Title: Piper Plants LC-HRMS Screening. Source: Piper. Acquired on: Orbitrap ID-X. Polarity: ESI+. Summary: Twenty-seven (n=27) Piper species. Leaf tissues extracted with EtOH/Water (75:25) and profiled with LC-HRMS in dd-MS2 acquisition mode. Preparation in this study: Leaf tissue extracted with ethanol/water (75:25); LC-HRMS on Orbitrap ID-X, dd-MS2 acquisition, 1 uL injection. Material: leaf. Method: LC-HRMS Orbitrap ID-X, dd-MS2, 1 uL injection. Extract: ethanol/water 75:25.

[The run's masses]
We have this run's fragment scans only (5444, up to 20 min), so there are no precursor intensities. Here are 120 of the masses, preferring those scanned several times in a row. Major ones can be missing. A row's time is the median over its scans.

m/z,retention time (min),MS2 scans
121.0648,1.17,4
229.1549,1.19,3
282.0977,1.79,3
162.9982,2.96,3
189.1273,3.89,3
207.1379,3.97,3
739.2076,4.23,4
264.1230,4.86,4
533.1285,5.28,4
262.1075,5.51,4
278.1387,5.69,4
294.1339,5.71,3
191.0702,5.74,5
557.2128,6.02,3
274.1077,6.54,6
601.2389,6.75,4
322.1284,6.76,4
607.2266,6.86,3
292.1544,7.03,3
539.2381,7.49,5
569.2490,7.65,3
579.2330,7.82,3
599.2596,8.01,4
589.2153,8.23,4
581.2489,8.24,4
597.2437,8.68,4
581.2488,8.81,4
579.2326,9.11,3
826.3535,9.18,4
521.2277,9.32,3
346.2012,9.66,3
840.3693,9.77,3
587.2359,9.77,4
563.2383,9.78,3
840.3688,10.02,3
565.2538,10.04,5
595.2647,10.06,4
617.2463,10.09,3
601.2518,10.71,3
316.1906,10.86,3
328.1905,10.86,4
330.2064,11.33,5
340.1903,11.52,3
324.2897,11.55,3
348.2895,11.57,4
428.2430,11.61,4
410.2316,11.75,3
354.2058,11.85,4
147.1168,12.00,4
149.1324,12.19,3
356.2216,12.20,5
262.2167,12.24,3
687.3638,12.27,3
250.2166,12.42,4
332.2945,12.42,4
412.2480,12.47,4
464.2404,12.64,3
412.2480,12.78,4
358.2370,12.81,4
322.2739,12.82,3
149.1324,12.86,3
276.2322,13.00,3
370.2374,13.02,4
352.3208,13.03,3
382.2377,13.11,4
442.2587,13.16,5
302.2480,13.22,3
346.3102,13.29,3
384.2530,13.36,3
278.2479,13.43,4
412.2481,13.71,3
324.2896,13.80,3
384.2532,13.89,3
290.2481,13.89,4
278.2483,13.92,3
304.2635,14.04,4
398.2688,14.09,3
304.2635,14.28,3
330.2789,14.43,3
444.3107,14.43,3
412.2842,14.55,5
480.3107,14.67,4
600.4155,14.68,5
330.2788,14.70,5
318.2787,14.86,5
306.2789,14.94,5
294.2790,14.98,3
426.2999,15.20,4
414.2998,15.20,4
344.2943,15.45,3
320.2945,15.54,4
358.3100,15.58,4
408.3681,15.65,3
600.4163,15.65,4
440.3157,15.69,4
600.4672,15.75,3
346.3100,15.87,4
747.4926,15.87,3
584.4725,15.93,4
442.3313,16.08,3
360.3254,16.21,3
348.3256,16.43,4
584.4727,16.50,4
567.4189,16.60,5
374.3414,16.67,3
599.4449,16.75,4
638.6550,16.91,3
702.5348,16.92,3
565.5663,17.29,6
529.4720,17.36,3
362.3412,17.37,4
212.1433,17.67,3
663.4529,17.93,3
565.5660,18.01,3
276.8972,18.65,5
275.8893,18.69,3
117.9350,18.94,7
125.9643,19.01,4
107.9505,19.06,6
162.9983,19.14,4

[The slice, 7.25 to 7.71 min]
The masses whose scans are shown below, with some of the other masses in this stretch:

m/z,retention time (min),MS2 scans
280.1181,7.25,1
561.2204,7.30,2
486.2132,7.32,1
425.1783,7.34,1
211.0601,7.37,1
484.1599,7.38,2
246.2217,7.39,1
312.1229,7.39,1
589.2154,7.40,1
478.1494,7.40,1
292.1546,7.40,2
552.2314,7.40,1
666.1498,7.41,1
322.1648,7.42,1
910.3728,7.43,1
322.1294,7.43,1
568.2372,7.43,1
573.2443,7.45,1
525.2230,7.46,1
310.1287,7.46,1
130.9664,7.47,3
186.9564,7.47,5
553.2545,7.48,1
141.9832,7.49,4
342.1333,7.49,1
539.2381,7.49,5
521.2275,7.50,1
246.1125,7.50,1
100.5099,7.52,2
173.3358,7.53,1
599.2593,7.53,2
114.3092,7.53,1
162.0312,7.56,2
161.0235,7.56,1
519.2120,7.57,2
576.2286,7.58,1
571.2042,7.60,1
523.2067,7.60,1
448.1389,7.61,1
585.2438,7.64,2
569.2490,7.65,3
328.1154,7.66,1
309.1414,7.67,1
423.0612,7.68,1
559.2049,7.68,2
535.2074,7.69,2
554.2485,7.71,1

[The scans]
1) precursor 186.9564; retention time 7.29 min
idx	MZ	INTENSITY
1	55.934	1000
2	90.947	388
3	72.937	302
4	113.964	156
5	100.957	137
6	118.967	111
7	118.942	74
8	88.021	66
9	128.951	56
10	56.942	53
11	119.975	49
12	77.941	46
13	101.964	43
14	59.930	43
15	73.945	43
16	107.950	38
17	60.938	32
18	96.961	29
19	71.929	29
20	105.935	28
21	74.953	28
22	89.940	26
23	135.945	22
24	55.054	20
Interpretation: Likely inorganic or metal-containing ion. (p = 0.80)

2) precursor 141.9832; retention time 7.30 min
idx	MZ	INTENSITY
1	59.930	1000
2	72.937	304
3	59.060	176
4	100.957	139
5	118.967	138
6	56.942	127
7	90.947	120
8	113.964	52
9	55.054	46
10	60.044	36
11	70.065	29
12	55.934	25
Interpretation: Likely inorganic or metal-containing ion. (p = 0.80)

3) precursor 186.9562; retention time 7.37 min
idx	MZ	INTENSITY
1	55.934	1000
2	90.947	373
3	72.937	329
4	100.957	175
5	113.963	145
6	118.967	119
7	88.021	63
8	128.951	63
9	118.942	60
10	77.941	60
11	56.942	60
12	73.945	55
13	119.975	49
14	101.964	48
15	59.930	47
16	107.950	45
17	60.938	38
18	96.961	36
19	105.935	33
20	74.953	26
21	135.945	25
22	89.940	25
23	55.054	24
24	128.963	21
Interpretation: Likely inorganic or metal-containing ion. (p = 0.80)

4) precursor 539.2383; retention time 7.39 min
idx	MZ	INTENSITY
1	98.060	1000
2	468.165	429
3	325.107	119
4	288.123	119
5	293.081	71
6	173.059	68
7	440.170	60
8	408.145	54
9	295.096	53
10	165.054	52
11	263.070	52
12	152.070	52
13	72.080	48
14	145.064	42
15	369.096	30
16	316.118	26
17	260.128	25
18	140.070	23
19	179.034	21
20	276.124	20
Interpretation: Ion C29H35N2O8+, likely [M+H]+ of C29H34N2O8; structure open. (p = 0.78).
Assigned peaks:
72.080: C4H10N+
98.060: C5H8NO+
145.064: C10H9O+
152.070: C8H10NO2+
165.054: C9H9O3+
173.059: C11H9O2+
263.070: C17H11O3+
288.123: C16H18NO4+
293.081: C18H13O4+
295.096: C18H15O4+
325.107: C19H17O5+
408.145: C23H22NO6+ (loss of C6H13NO2)
440.170: C24H26NO7+ (loss of C5H9NO)
468.165: C25H26NO8+ (loss of C4H9N)

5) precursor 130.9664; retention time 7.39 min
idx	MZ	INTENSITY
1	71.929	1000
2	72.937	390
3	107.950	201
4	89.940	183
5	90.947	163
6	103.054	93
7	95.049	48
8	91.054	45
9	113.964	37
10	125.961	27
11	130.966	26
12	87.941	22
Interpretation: Likely inorganic or metal-containing ion. (p = 0.80)

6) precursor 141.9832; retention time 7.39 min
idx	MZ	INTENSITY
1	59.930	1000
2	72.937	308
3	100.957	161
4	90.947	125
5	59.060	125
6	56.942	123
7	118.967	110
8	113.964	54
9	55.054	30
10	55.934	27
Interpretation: Likely inorganic or metal-containing ion. (p = 0.80)

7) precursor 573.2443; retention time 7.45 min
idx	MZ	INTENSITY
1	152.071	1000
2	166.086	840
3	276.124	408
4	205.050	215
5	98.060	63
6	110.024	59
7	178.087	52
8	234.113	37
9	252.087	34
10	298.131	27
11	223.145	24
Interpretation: Small ions: 166.086 C9H12NO2+, 152.071 C8H10NO2+, 110.024 C5H4NO2+, 98.060 C5H8NO+. Tentative formulas, best first: C29H37N2O10+ 0.37. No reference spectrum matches.

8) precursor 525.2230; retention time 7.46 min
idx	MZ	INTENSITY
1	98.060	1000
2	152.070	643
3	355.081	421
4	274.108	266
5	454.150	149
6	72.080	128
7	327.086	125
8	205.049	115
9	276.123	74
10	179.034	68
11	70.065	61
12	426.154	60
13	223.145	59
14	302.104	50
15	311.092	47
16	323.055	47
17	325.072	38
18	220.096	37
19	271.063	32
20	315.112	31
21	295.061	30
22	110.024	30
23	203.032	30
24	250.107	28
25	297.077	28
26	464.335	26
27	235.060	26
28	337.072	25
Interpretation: Tentative formulas, best first: C28H33N2O8+ 0.56. Assuming C28H33N2O8+: peaks explained: 454.150 C24H24NO8+, 426.154 C23H24NO7+, 355.081 C19H15O7+, 327.086 C18H15O6+, 323.055 C18H11O6+, 311.092 C18H15O5+, 276.123 C15H18NO4+, 223.145 C12H19N2O2+, 205.049 C11H9O4+, 179.034 C9H7O4+, 152.070 C8H10NO2+, 98.060 C5H8NO+, 72.080 C4H10N+, 70.065 C4H8N+. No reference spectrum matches.

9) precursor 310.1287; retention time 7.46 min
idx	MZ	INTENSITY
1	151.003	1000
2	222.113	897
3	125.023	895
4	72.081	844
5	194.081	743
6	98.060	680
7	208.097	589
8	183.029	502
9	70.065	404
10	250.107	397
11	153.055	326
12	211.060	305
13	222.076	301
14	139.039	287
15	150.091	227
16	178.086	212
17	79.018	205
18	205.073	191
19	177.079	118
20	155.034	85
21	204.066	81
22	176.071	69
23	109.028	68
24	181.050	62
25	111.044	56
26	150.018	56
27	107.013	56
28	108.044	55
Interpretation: Ion C15H20NO6+, likely [M+H]+ of C15H19NO6; structure open. (p = 0.92).
Assigned peaks:
70.065: C4H8N+
72.081: C4H10N+
79.018: C5H3O+
98.060: C5H8NO+
108.044: C6H6NO+
109.028: C6H5O2+
111.044: C6H7O2+ (loss of C9H13NO4)
125.023: C6H5O3+ (loss of C9H15NO3)
139.039: C7H7O3+ (loss of C8H13NO3)
150.018: C7H4NO3+ (loss of C8H16O3)
150.091: C9H12NO+ (loss of C6H8O5)
153.055: C8H9O3+ (loss of C7H11NO3)
155.034: C7H7O4+ (loss of C8H13NO2)
176.071: C10H10NO2+ (loss of C5H10O4)
177.079: C10H11NO2+•
178.086: C10H12NO2+ (loss of C5H8O4)
181.050: C9H9O4+ (loss of C6H11NO2)
183.029: C8H7O5+ (loss of C7H13NO)
194.081: C10H12NO3+ (loss of C5H8O3)
204.066: C11H10NO3+ (loss of C4H10O3)
205.073: C11H11NO3+•
208.097: C11H14NO3+ (loss of C4H6O3)
211.060: C10H11O5+ (loss of C5H9NO)
222.076: C11H12NO4+ (loss of C4H8O2)
222.113: C12H16NO3+ (loss of C3H4O3)
250.107: C13H16NO4+ (loss of C2H4O2)

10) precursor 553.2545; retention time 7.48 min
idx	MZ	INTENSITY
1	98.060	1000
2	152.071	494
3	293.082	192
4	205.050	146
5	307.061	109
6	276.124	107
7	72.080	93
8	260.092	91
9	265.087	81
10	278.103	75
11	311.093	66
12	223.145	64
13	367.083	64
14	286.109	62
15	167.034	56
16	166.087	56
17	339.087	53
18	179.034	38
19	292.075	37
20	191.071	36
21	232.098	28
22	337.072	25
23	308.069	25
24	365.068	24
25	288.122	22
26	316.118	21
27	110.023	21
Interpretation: Small ions: 152.071 C8H10NO2+, 98.060 C5H8NO+, 72.080 C4H10N+. No formula scored well. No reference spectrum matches.

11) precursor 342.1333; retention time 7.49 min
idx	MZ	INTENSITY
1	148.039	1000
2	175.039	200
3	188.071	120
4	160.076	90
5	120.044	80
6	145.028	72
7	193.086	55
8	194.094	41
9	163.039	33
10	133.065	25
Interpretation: Tentative composition C19H20NO5+. (p = 0.59).
Assigned peaks:
120.044: C7H6NO+
145.028: C9H5O2+ (loss of C10H15NO3)
148.039: C8H6NO2+ (loss of C11H14O3)
160.076: C10H10NO+ (loss of C9H10O4)
175.039: C10H7O3+ (loss of C9H13NO2)
188.071: C11H10NO2+ (loss of C8H10O3)
193.086: C11H13O3+ (loss of C8H7NO2)

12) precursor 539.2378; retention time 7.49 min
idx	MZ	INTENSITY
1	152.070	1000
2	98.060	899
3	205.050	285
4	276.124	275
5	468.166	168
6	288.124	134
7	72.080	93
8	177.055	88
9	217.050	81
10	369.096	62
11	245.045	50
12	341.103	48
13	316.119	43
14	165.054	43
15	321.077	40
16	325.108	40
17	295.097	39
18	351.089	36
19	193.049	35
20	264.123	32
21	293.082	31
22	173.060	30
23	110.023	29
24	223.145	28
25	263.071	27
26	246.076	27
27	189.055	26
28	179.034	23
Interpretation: Tentative composition C29H35N2O8+. A better scan would help confirm this. (p = 0.72).
Assigned peaks:
72.080: C4H10N+
98.060: C5H8NO+
152.070: C8H10NO2+
165.054: C9H9O3+
177.055: C10H9O3+
205.050: C11H9O4+
217.050: C12H9O4+
288.124: C19H16N2O+•
341.103: C19H17O6+ (loss of C10H18N2O2)
369.096: C20H17O7+ (loss of C9H18N2O)

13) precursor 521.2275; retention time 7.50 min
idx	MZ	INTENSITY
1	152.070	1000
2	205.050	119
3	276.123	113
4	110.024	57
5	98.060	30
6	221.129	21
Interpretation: Tentative composition C29H33N2O7+. This ion alone may not settle the call. (p = 0.59).
Assigned peaks:
110.024: C5H4NO2+
152.070: C8H10NO2+
205.050: C11H9O4+
276.123: C15H18NO4+

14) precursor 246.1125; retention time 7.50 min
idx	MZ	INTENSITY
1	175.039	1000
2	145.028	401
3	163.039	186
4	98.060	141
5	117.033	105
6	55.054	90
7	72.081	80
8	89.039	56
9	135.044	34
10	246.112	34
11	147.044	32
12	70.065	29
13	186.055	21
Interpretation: Composition C14H16NO3+; not identified further. (p = 1.00). Class: Benzodioxoles.
Assigned peaks:
55.054: C4H7+ (loss of C10H9NO3)
72.081: C4H10N+ (loss of C10H6O3)
89.039: C7H5+ (loss of C7H11NO3)
98.060: C5H8NO+ (loss of C9H8O2)
117.033: C8H5O+ (loss of C6H11NO2)
145.028: C9H5O2+ (loss of C5H11NO)
163.039: C9H7O3+ (loss of C5H9N)
175.039: C10H7O3+ (loss of C4H9N)
246.112: C14H16NO3+ (precursor)

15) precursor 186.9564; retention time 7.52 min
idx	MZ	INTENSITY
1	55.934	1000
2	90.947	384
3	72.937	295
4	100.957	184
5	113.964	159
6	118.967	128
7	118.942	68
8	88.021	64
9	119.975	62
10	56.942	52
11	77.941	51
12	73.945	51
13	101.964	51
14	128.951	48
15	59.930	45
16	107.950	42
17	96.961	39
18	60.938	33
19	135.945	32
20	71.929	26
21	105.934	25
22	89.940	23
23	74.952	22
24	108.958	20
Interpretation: Likely inorganic or metal-containing ion. (p = 0.80)

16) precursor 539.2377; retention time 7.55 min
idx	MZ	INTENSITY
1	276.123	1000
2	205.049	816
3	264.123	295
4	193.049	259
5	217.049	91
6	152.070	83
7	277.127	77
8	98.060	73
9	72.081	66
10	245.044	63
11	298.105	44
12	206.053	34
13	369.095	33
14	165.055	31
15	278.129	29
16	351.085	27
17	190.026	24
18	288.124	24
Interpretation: Ion C29H35N2O8+, likely [M+H]+ of C29H34N2O8; structure open. A better scan would help confirm this. (p = 0.72).
Assigned peaks:
72.081: C4H10N+
98.060: C5H8NO+
152.070: C8H10NO2+
193.049: C10H9O4+
205.049: C11H9O4+
217.049: C12H9O4+
245.044: C13H9O5+
264.123: C14H18NO4+
276.123: C15H18NO4+

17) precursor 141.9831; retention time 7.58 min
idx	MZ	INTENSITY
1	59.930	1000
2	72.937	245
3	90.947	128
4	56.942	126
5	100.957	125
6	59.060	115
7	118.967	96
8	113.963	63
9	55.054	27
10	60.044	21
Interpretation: Likely inorganic or metal-containing ion. (p = 0.80)

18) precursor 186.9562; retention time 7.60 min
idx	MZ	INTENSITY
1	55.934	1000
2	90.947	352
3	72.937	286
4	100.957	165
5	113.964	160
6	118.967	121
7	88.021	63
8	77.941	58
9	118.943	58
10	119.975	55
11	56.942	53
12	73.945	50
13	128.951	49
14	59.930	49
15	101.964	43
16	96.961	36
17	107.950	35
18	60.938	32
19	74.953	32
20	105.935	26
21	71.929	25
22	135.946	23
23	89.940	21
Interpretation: Likely inorganic or metal-containing ion. (p = 0.80)

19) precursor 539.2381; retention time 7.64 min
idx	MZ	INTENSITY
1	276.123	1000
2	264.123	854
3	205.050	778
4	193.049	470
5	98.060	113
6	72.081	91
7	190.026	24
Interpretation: Small ions: 98.060 C5H8NO+, 72.081 C4H10N+. Tentative formulas, best first: C29H35N2O8+ 0.35. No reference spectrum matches.

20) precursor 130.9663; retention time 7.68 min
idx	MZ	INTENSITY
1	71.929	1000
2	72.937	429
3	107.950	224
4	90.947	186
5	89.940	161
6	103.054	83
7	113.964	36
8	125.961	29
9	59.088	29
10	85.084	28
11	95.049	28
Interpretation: Likely inorganic or metal-containing ion. (p = 0.80)

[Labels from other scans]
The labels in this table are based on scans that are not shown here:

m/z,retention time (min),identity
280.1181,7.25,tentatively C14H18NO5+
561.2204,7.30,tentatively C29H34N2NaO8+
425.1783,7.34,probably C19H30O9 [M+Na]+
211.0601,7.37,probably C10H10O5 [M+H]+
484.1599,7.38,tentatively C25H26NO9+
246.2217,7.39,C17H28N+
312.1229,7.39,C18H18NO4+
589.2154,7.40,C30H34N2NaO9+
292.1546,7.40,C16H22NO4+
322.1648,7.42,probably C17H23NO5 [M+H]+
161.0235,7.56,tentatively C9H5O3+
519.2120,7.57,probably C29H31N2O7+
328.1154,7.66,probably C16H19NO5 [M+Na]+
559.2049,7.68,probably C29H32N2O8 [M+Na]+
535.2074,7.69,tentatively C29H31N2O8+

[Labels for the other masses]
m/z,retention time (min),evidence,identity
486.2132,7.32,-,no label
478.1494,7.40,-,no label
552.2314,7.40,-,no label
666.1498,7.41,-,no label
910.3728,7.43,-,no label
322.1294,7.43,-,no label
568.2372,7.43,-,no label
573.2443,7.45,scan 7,no label
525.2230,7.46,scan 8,no label
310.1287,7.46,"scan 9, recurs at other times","probably C15H19NO6 [M+H]+ (perhaps background, or a peak's tail)"
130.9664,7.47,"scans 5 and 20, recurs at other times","probably an inorganic or metal-containing ion (perhaps background, or a peak's tail)"
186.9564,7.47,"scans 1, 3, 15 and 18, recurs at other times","probably an inorganic or metal-containing ion (perhaps background, or a peak's tail)"
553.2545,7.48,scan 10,no label
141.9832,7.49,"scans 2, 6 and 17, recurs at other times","probably an inorganic or metal-containing ion (perhaps background, or a peak's tail)"
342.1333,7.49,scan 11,tentatively C19H20NO5+
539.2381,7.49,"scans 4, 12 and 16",probably C29H34N2O8 [M+H]+
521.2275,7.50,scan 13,tentatively C29H33N2O7+
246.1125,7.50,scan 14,C14H16NO3+
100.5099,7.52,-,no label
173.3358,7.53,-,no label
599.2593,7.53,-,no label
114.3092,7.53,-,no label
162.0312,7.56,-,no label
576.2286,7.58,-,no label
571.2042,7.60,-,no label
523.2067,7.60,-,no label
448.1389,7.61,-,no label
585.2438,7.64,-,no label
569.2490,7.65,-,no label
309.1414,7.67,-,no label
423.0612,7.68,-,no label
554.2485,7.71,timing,probably [M+NH4]+ of the molecule that gives 559.2049 (C29H32N2O8)

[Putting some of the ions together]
- At 7.68 min, 2 masses probably come from one molecule, C29H32N2O8: 559.2049 [M+Na]+ and 554.2485 [M+NH4]+.